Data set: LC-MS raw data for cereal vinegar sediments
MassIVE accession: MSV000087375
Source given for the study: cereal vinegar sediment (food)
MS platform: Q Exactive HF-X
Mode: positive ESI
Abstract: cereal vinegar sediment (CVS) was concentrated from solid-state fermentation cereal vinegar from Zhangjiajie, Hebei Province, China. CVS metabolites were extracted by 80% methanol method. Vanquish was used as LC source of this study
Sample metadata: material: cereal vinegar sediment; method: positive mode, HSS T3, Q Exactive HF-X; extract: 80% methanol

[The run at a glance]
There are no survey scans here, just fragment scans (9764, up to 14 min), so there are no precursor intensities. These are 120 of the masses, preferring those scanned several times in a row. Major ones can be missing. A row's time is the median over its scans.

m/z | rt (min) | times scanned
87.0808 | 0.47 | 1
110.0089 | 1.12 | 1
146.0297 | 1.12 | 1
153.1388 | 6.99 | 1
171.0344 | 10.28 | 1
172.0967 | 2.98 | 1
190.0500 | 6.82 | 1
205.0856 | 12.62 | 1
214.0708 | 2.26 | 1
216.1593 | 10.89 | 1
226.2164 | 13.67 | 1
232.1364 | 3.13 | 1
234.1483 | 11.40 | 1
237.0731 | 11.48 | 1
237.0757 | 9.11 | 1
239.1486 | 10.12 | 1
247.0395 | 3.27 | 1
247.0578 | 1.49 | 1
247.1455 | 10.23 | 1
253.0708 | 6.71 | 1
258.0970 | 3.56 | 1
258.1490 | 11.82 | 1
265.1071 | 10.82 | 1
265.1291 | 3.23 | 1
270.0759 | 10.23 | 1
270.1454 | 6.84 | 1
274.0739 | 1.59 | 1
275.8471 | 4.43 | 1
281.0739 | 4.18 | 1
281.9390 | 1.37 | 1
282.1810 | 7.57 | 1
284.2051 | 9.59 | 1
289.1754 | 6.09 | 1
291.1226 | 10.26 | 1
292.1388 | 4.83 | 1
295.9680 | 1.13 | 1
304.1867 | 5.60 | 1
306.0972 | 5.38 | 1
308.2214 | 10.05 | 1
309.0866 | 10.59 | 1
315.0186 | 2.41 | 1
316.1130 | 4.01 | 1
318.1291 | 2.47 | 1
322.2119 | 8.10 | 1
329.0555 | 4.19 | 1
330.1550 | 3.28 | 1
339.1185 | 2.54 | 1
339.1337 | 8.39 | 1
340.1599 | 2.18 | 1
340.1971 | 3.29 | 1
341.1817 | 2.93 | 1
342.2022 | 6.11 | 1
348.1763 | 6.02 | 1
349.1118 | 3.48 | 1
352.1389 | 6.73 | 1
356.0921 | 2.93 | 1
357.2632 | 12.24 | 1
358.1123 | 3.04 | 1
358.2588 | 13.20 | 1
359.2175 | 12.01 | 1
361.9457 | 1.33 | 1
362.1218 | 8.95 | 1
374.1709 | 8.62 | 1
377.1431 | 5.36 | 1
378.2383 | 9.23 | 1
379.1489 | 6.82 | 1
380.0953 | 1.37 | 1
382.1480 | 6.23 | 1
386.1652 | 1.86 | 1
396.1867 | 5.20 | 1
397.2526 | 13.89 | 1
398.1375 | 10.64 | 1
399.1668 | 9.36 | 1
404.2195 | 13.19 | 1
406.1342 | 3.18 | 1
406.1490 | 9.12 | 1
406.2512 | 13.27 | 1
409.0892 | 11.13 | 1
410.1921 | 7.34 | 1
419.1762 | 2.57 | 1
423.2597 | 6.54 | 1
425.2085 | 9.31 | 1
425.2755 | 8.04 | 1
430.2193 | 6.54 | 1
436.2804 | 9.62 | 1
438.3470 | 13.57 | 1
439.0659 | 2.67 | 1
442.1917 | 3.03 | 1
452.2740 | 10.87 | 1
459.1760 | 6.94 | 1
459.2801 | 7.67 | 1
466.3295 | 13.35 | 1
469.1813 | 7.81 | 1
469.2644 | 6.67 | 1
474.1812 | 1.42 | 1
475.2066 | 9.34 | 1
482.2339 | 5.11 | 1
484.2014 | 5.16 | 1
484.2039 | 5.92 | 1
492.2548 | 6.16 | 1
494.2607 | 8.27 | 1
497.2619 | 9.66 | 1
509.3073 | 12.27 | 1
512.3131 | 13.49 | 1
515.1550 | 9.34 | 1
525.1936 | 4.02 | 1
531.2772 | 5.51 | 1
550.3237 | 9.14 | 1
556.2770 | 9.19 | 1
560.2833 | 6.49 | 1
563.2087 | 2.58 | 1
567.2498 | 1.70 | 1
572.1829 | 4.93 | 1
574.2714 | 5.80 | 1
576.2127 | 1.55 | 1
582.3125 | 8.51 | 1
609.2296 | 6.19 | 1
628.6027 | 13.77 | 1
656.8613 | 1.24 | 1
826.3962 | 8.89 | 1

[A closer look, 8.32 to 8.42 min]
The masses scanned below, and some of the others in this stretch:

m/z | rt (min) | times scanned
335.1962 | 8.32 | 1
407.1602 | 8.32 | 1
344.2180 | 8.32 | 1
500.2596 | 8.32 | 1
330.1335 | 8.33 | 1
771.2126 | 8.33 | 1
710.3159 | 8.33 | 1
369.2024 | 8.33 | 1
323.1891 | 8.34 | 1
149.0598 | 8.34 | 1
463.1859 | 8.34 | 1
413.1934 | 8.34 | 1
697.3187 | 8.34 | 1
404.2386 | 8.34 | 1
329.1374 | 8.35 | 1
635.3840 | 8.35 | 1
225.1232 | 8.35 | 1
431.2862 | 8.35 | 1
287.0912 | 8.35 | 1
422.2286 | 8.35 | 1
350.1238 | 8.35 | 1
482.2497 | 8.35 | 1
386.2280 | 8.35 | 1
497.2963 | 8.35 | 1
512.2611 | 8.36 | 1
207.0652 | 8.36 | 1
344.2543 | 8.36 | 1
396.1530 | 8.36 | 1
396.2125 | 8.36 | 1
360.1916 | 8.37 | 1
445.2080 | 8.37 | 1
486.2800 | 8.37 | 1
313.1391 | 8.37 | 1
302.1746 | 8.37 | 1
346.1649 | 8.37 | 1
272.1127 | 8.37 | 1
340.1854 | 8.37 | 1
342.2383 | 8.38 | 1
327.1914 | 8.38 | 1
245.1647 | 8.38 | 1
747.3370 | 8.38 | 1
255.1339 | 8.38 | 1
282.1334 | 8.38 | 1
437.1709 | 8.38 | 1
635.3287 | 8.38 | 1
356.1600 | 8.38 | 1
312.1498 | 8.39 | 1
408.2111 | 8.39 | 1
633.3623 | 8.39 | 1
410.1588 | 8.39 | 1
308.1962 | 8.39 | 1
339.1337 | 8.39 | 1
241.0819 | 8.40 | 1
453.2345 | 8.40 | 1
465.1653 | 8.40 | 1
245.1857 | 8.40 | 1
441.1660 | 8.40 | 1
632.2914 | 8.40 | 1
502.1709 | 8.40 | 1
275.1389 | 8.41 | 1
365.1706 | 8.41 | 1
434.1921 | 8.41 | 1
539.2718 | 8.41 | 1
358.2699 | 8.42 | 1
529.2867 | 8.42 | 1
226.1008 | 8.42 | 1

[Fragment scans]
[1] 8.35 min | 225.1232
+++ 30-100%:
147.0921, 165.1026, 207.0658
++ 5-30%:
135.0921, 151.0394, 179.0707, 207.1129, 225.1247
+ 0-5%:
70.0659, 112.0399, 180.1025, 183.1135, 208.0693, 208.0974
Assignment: Ion formula C11H17N2O3+; adduct and structure open.
Peaks:
- 225.1247 C11H17N2O3+ precursor
- 208.0974 C11H14NO3+ loss of NH3
- 207.1129 C11H15N2O2+ loss of H2O
- 183.1135 C9H15N2O2+ loss of C2H2O
- 180.1025 C10H14NO2+ loss of CH3NO
- 179.0707 C10H11O3+ loss of CH6N2
- 165.1026 C9H13N2O+ loss of C2H4O2
- 151.0394 C8H7O3+ loss of C3H10N2
- 147.0921 C9H11N2+ loss of C2H6O3
- 135.0921 C8H11N2+ loss of C3H6O3

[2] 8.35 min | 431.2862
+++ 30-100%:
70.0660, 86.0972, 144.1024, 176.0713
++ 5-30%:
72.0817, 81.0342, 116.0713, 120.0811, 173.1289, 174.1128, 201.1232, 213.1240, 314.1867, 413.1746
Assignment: Tentative composition C20H39N4O6+. This ion alone may not settle the call.
Peaks:
- 314.1867 C18H24N3O2+
- 213.1240 C10H17N2O3+
- 176.0713 C10H10NO2+
- 174.1128 C8H16NO3+
- 173.1289 C8H17N2O2+
- 144.1024 C7H14NO2+
- 120.0811 C8H10N+
- 116.0713 C5H10NO2+
- 86.0972 C5H12N+
- 81.0342 C5H5O+
- 72.0817 C4H10N+
- 70.0660 C4H8N+

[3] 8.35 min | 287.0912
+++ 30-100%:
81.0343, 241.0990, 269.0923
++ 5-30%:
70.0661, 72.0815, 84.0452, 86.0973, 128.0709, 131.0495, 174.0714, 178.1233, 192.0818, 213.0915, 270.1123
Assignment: Precursor loses C2H2O3 to 213.0915. Fragments with one fitting formula: 128.0709 C6H10NO2+, 86.0973 C5H12N+, 84.0452 C4H6NO+, 81.0343 C5H5O+, 72.0815 C4H10N+. Commonly read as 86.0973 (leucine or isoleucine immonium), though other structures fit.

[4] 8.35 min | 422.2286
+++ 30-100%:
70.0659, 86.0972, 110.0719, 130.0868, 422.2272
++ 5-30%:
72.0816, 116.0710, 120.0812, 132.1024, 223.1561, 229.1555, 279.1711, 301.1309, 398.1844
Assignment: C21H32N3O6+; most likely C21H31N3O6 as [M+H]+. No structure assigned.
Peaks:
- 422.2272 C21H32N3O6+ precursor
- 279.1711 C15H23N2O3+
- 229.1555 C11H21N2O3+
- 132.1024 C6H14NO2+
- 130.0868 C6H12NO2+
- 120.0812 C8H10N+
- 116.0710 C5H10NO2+
- 110.0719 C5H8N3+
- 86.0972 C5H12N+
- 72.0816 C4H10N+
- 70.0659 C4H8N+

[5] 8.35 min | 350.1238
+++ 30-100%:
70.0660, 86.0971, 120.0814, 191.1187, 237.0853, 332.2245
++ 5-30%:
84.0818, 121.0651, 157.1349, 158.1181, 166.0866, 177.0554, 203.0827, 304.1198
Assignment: Tentative composition C17H20NO7+. A better scan would help confirm this.
Peaks:
- 304.1198 C16H18NO5+ loss of CH2O2
- 177.0554 C10H9O3+
- 166.0866 C9H12NO2+
- 121.0651 C8H9O+
- 120.0814 C8H10N+
- 86.0971 C5H12N+
- 84.0818 C5H10N+
- 70.0660 C4H8N+

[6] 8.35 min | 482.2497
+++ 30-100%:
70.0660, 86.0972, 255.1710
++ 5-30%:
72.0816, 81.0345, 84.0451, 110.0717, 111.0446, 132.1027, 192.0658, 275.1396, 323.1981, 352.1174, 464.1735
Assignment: Fragments with one fitting formula: 132.1027 C6H14NO2+, 111.0446 C6H7O2+, 110.0717 C5H8N3+, 86.0972 C5H12N+, 84.0451 C4H6NO+, 72.0816 C4H10N+, 70.0660 C4H8N+. Commonly read as 110.0717 (histidine immonium), 86.0972 (leucine or isoleucine immonium), 84.0451 (glutamate or glutamine fragment), though other structures fit. Formula candidates: C23H36N3O8+ 0.41.

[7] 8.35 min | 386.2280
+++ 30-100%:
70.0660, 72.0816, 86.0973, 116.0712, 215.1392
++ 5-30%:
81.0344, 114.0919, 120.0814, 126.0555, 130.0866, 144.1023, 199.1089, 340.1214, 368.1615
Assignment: Tentative composition C18H32N3O6+. Likely class: Carboxylic acids and derivatives.
Peaks:
- 215.1392 C10H19N2O3+
- 199.1089 C9H15N2O3+
- 144.1023 C7H14NO2+
- 130.0866 C6H12NO2+
- 126.0555 C6H8NO2+
- 120.0814 C8H10N+
- 116.0712 C5H10NO2+
- 114.0919 C6H12NO+
- 86.0973 C5H12N+
- 81.0344 C5H5O+
- 72.0816 C4H10N+
- 70.0660 C4H8N+

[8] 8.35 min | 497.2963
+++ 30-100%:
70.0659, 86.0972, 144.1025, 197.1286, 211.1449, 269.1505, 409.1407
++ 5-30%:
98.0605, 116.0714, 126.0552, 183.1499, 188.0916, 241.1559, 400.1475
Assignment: Tentative composition C24H41N4O7+.
Peaks:
- 269.1505 C13H21N2O4+
- 241.1559 C12H21N2O3+
- 211.1449 C11H19N2O2+
- 197.1286 C10H17N2O2+
- 183.1499 C10H19N2O+
- 144.1025 C7H14NO2+
- 126.0552 C6H8NO2+
- 116.0714 C5H10NO2+
- 98.0605 C5H8NO+
- 86.0972 C5H12N+
- 70.0659 C4H8N+

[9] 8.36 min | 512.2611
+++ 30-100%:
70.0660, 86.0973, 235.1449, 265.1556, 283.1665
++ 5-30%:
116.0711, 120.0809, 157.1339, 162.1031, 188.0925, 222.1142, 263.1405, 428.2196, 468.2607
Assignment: Fragments with one fitting formula: 162.1031 C9H12N3+, 157.1339 C8H17N2O+, 120.0809 C8H10N+, 116.0711 C5H10NO2+, 86.0973 C5H12N+, 70.0660 C4H8N+. Commonly read as 86.0973 (leucine or isoleucine immonium), 70.0660 (proline immonium), though other structures fit.

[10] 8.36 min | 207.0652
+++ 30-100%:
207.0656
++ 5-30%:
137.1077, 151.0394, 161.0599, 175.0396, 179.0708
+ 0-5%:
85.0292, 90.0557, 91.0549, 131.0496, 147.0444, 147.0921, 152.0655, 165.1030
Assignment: Ion formula C11H11O4+; adduct and structure open.
Structure candidates for C11H12O5 [M+H-H2O]+, most likely first:
- 0.14 4-(4-hydroxy-3-methoxyphenyl)-4-oxobutanoic acid, COc1cc(C(=O)CCC(=O)O)ccc1O
- 0.86 none of these
Peaks:
- 207.0656 C11H11O4+ precursor
- 179.0708 C10H11O3+ loss of CO
- 175.0396 C10H7O3+ loss of CH4O
- 161.0599 C10H9O2+ loss of CH2O2
- 151.0394 C8H7O3+ loss of C3H4O
- 147.0444 C9H7O2+ loss of C2H4O2
- 131.0496 C9H7O+ loss of C2H4O3
- 91.0549 C7H7+
- 85.0292 C4H5O2+

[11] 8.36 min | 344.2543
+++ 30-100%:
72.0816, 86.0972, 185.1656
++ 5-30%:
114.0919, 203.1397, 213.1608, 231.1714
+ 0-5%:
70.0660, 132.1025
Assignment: C17H34N3O4+; most likely C17H33N3O4 as [M+H]+. No structure assigned. Likely class: Polypeptides.
Structure candidates for C17H33N3O4 [M+H]+, most likely first:
- 0.06 Val-Ile-Ile, CCC(C)C(NC(=O)C(NC(=O)C(N)C(C)C)C(C)CC)C(=O)O
- 0.04 Val-Ile-Leu, CCC(C)C(NC(=O)C(N)C(C)C)C(=O)NC(CC(C)C)C(=O)O
- 0.03 Val-Leu-Ile, CCC(C)C(NC(=O)C(CC(C)C)NC(=O)C(N)C(C)C)C(=O)O
- 0.87 none of these
Peaks:
- 231.1714 C11H23N2O3+
- 213.1608 C11H21N2O2+
- 203.1397 C9H19N2O3+
- 185.1656 C10H21N2O+
- 114.0919 C6H12NO+
- 86.0972 C5H12N+
- 72.0816 C4H10N+
- 70.0660 C4H8N+

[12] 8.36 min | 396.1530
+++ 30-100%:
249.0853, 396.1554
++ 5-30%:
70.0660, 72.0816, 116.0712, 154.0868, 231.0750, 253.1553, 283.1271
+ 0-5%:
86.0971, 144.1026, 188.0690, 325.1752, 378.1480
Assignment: Tentative composition C19H23N3NaO5+.
Peaks:
- 396.1554 C19H23N3NaO5+ precursor
- 253.1553 C13H21N2O3+
- 249.0853 C10H14N2NaO4+
- 231.0750 C10H12N2NaO3+
- 154.0868 C8H12NO2+
- 116.0712 C5H10NO2+
- 86.0971 C5H12N+
- 72.0816 C4H10N+
- 70.0660 C4H8N+

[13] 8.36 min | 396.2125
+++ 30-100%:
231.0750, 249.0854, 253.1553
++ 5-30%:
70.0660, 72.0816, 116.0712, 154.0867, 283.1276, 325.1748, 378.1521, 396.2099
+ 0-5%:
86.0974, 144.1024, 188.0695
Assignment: Ion formula C19H30N3O6+; adduct and structure open. This ion alone may not settle the call.
Peaks:
- 253.1553 C13H21N2O3+
- 231.0750 C9H13NO6+•
- 154.0867 C8H12NO2+
- 116.0712 C5H10NO2+
- 86.0974 C5H12N+
- 72.0816 C4H10N+
- 70.0660 C4H8N+

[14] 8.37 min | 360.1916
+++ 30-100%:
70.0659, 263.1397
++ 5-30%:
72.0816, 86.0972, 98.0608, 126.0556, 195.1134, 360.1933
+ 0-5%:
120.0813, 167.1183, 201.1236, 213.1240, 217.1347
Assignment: Ion formula C19H26N3O4+; adduct and structure open. Likely class: Polypeptides.
Peaks:
- 360.1933 C19H26N3O4+ precursor
- 263.1397 C14H19N2O3+ loss of C5H7NO
- 217.1347 C13H17N2O+
- 195.1134 C10H15N2O2+
- 126.0556 C6H8NO2+
- 98.0608 C5H8NO+
- 86.0972 C5H12N+
- 72.0816 C4H10N+
- 70.0659 C4H8N+

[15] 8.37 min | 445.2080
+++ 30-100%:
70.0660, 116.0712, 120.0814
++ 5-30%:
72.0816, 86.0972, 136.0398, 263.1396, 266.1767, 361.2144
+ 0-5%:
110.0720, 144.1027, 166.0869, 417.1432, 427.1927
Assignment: C22H29N4O6+; most likely C22H28N4O6 as [M+H]+. No structure assigned.
Peaks:
- 361.2144 C20H29N2O4+ loss of C2N2O2
- 266.1767 C15H24NO3+
- 263.1396 C14H19N2O3+
- 136.0398 C7H6NO2+
- 120.0814 C8H10N+
- 116.0712 C5H10NO2+
- 110.0720 C5H8N3+
- 86.0972 C5H12N+
- 72.0816 C4H10N+
- 70.0660 C4H8N+

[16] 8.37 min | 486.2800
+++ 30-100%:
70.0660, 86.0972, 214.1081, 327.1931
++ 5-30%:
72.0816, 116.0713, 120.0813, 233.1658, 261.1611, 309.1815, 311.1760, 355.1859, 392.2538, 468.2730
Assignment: C23H40N3O8+; most likely C23H39N3O8 as [M+H]+. No structure assigned. Likely class: Carboxylic acids and derivatives.
Peaks:
- 468.2730 C23H38N3O7+ loss of H2O
- 327.1931 C16H27N2O5+
- 309.1815 C16H25N2O4+
- 261.1611 C15H21N2O2+
- 233.1658 C14H21N2O+
- 214.1081 C10H16NO4+
- 120.0813 C8H10N+
- 116.0713 C5H10NO2+
- 86.0972 C5H12N+
- 72.0816 C4H10N+
- 70.0660 C4H8N+

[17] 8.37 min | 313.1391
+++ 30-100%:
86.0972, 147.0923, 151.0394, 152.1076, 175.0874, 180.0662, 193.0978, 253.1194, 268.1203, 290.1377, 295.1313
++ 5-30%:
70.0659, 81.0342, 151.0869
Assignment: Tentative composition C14H21N2O6+.
Peaks:
- 295.1313 C14H19N2O5+ loss of H2O
- 253.1194 C12H17N2O4+ loss of C2H4O2
- 193.0978 C10H13N2O2+
- 180.0662 C9H10NO3+
- 175.0874 C10H11N2O+
- 152.1076 C9H14NO+
- 151.0869 C8H11N2O+
- 151.0394 C8H7O3+
- 147.0923 C9H11N2+
- 86.0972 C5H12N+
- 81.0342 C5H5O+
- 70.0659 C4H8N+

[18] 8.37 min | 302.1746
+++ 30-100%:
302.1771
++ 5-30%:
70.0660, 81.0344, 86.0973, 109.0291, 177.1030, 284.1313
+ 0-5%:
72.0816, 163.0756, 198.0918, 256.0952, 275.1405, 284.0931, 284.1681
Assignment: Fragments with one fitting formula: 109.0291 C6H5O2+, 86.0973 C5H12N+, 81.0344 C5H5O+, 72.0816 C4H10N+, 70.0660 C4H8N+. Commonly read as 86.0973 (leucine or isoleucine immonium), 70.0660 (proline immonium), though other structures fit.

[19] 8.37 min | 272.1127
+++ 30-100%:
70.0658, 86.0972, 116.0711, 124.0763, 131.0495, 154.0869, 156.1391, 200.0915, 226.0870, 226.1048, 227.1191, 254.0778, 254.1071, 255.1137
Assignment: Tentative composition C12H18NO6+. A better scan would help confirm this.

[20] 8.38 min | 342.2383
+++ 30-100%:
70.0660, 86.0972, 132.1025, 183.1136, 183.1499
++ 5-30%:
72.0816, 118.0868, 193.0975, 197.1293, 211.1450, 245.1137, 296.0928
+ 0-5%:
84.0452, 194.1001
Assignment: C17H32N3O4+; most likely C17H31N3O4 as [M+H]+. No structure assigned.
Peaks:
- 211.1450 C11H19N2O2+
- 197.1293 C10H17N2O2+
- 183.1499 C10H19N2O+
- 183.1136 C9H15N2O2+
- 132.1025 C6H14NO2+
- 118.0868 C5H12NO2+
- 86.0972 C5H12N+
- 84.0452 C4H6NO+
- 72.0816 C4H10N+
- 70.0660 C4H8N+

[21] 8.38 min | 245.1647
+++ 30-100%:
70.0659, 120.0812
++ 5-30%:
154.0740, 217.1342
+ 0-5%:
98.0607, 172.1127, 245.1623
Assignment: Ion formula C15H21N2O+; adduct and structure open.
Peaks:
- 217.1342 C13H17N2O+ loss of C2H4
- 120.0812 C8H10N+
- 70.0659 C4H8N+

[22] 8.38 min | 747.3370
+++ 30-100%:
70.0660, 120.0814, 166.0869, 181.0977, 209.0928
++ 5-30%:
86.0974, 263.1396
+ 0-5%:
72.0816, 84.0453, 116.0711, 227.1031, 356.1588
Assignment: Tentative composition C38H47N6O10+.
Structure candidates for C19H23N3O5 [2M+H]+, most likely first:
- 0.07 O=C1CCC(C(=O)NC(Cc2ccccc2)C(=O)N2CCCC2C(=O)O)N1
- 0.03 O=C1CCC(C(=O)N2CCCC2C(=O)NC(Cc2ccccc2)C(=O)O)N1 (in silico)
- 0.90 none of these
Peaks:
- 263.1396 C14H19N2O3+
- 209.0928 C10H13N2O3+
- 181.0977 C9H13N2O2+
- 166.0869 C9H12NO2+
- 120.0814 C8H10N+
- 86.0974 C5H12N+
- 70.0660 C4H8N+

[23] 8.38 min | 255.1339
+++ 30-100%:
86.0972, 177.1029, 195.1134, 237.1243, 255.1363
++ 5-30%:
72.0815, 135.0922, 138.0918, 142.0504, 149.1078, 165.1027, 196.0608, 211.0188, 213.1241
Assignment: Ion formula C12H19N2O4+; adduct and structure open.
Peaks:
- 255.1363 C12H19N2O4+ precursor
- 237.1243 C12H17N2O3+ loss of H2O
- 213.1241 C10H17N2O3+ loss of C2H2O
- 196.0608 C9H10NO4+ loss of C3H9N
- 195.1134 C10H15N2O2+ loss of C2H4O2
- 177.1029 C10H13N2O+ loss of C2H6O3
- 165.1027 C9H13N2O+ loss of C3H6O3
- 149.1078 C9H13N2+
- 142.0504 C6H8NO3+
- 138.0918 C8H12NO+
- 135.0922 C8H11N2+
- 86.0972 C5H12N+
- 72.0815 C4H10N+

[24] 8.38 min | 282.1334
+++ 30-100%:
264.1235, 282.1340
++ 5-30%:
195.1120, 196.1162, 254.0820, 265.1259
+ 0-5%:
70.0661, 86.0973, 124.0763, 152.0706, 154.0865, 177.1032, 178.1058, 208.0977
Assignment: C14H20NO5+; most likely C14H19NO5 as [M+H]+. No structure assigned.
Peaks:
- 282.1340 C14H20NO5+ precursor
- 264.1235 C14H18NO4+ loss of H2O
- 208.0977 C11H14NO3+ loss of C3H6O2
- 154.0865 C8H12NO2+
- 152.0706 C8H10NO2+
- 124.0763 C7H10NO+

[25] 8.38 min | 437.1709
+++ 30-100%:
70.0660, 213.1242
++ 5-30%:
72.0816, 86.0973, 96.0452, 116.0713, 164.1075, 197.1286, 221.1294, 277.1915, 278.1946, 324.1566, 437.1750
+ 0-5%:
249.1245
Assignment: Fragments with one fitting formula: 164.1075 C10H14NO+, 116.0713 C5H10NO2+, 96.0452 C5H6NO+, 86.0973 C5H12N+, 72.0816 C4H10N+, 70.0660 C4H8N+. Commonly read as 86.0973 (leucine or isoleucine immonium), 70.0660 (proline immonium), though other structures fit. Formula candidates: C19H30N2NaO6S+ 0.10.

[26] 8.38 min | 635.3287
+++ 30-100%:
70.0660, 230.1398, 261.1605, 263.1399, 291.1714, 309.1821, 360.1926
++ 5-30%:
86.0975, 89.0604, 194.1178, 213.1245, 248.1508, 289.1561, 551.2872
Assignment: Fragments with one fitting formula: 89.0604 C4H9O2+, 70.0660 C4H8N+. Commonly read as 89.0604 (polyethylene glycol unit), 70.0660 (proline immonium), though other structures fit.

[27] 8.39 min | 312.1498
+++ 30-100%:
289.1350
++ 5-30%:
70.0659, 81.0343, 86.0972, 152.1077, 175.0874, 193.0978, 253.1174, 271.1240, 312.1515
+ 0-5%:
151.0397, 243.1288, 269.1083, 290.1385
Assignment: Fragments with one fitting formula: 152.1077 C9H14NO+, 86.0972 C5H12N+, 81.0343 C5H5O+, 70.0659 C4H8N+.

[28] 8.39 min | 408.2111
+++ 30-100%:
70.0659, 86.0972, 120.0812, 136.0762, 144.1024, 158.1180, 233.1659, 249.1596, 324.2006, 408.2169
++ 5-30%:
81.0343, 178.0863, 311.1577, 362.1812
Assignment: Fragments with one fitting formula: 158.1180 C8H16NO2+, 144.1024 C7H14NO2+, 136.0762 C8H10NO+, 120.0812 C8H10N+, 86.0972 C5H12N+, 81.0343 C5H5O+, 70.0659 C4H8N+. Commonly read as 136.0762 (tyrosine immonium), 120.0812 (phenylalanine immonium), 86.0972 (leucine or isoleucine immonium), though other structures fit.

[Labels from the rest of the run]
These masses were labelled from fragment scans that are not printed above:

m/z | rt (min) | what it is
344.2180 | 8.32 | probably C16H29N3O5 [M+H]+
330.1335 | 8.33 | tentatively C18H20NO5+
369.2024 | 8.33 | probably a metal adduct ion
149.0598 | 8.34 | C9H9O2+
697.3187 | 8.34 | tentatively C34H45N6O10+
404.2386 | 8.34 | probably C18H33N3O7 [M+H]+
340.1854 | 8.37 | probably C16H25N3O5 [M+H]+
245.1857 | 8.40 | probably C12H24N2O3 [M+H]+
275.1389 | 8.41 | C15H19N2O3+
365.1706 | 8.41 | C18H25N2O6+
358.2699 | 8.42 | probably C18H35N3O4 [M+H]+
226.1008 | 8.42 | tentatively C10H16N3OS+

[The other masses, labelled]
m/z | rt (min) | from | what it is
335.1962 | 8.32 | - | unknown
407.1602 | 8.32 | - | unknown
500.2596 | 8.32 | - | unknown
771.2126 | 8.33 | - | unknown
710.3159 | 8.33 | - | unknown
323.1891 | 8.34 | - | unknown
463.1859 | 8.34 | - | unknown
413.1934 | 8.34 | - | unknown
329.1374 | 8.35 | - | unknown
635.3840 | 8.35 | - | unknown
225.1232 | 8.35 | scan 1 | C11H17N2O3+
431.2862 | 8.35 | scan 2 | tentatively C20H39N4O6+
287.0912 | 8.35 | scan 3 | unknown
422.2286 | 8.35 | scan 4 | probably C21H31N3O6 [M+H]+
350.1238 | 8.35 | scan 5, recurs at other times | tentatively C17H20NO7+ (perhaps background, or a peak's tail)
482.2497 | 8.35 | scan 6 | unknown
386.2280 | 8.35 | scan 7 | tentatively C18H32N3O6+
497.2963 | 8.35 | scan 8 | tentatively C24H41N4O7+
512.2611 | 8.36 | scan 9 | unknown
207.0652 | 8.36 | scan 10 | C11H11O4+
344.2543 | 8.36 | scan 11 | probably C17H33N3O4 [M+H]+
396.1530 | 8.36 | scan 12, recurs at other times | tentatively C19H23N3NaO5+ (perhaps background, or a peak's tail)
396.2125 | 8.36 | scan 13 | probably C19H30N3O6+
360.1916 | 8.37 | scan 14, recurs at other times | C19H26N3O4+ (perhaps background, or a peak's tail)
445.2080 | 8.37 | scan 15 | probably C22H28N4O6 [M+H]+
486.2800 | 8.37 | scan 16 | probably C23H39N3O8 [M+H]+
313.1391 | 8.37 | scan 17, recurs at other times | tentatively C14H21N2O6+ (perhaps background, or a peak's tail)
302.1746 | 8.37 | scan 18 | unknown
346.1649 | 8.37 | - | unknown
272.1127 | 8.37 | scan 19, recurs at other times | tentatively C12H18NO6+ (perhaps background, or a peak's tail)
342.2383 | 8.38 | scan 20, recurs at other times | probably C17H31N3O4 [M+H]+ (perhaps background, or a peak's tail)
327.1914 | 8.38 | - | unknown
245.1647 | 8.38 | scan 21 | C15H21N2O+
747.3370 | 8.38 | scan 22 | tentatively C38H47N6O10+
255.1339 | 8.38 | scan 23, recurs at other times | C12H19N2O4+ (perhaps background, or a peak's tail)
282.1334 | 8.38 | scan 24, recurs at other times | probably C14H19NO5 [M+H]+ (perhaps background, or a peak's tail)
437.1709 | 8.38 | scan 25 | unknown
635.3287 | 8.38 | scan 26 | unknown
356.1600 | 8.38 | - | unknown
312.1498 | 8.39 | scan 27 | unknown
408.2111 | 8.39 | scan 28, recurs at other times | unknown (perhaps background, or a peak's tail)
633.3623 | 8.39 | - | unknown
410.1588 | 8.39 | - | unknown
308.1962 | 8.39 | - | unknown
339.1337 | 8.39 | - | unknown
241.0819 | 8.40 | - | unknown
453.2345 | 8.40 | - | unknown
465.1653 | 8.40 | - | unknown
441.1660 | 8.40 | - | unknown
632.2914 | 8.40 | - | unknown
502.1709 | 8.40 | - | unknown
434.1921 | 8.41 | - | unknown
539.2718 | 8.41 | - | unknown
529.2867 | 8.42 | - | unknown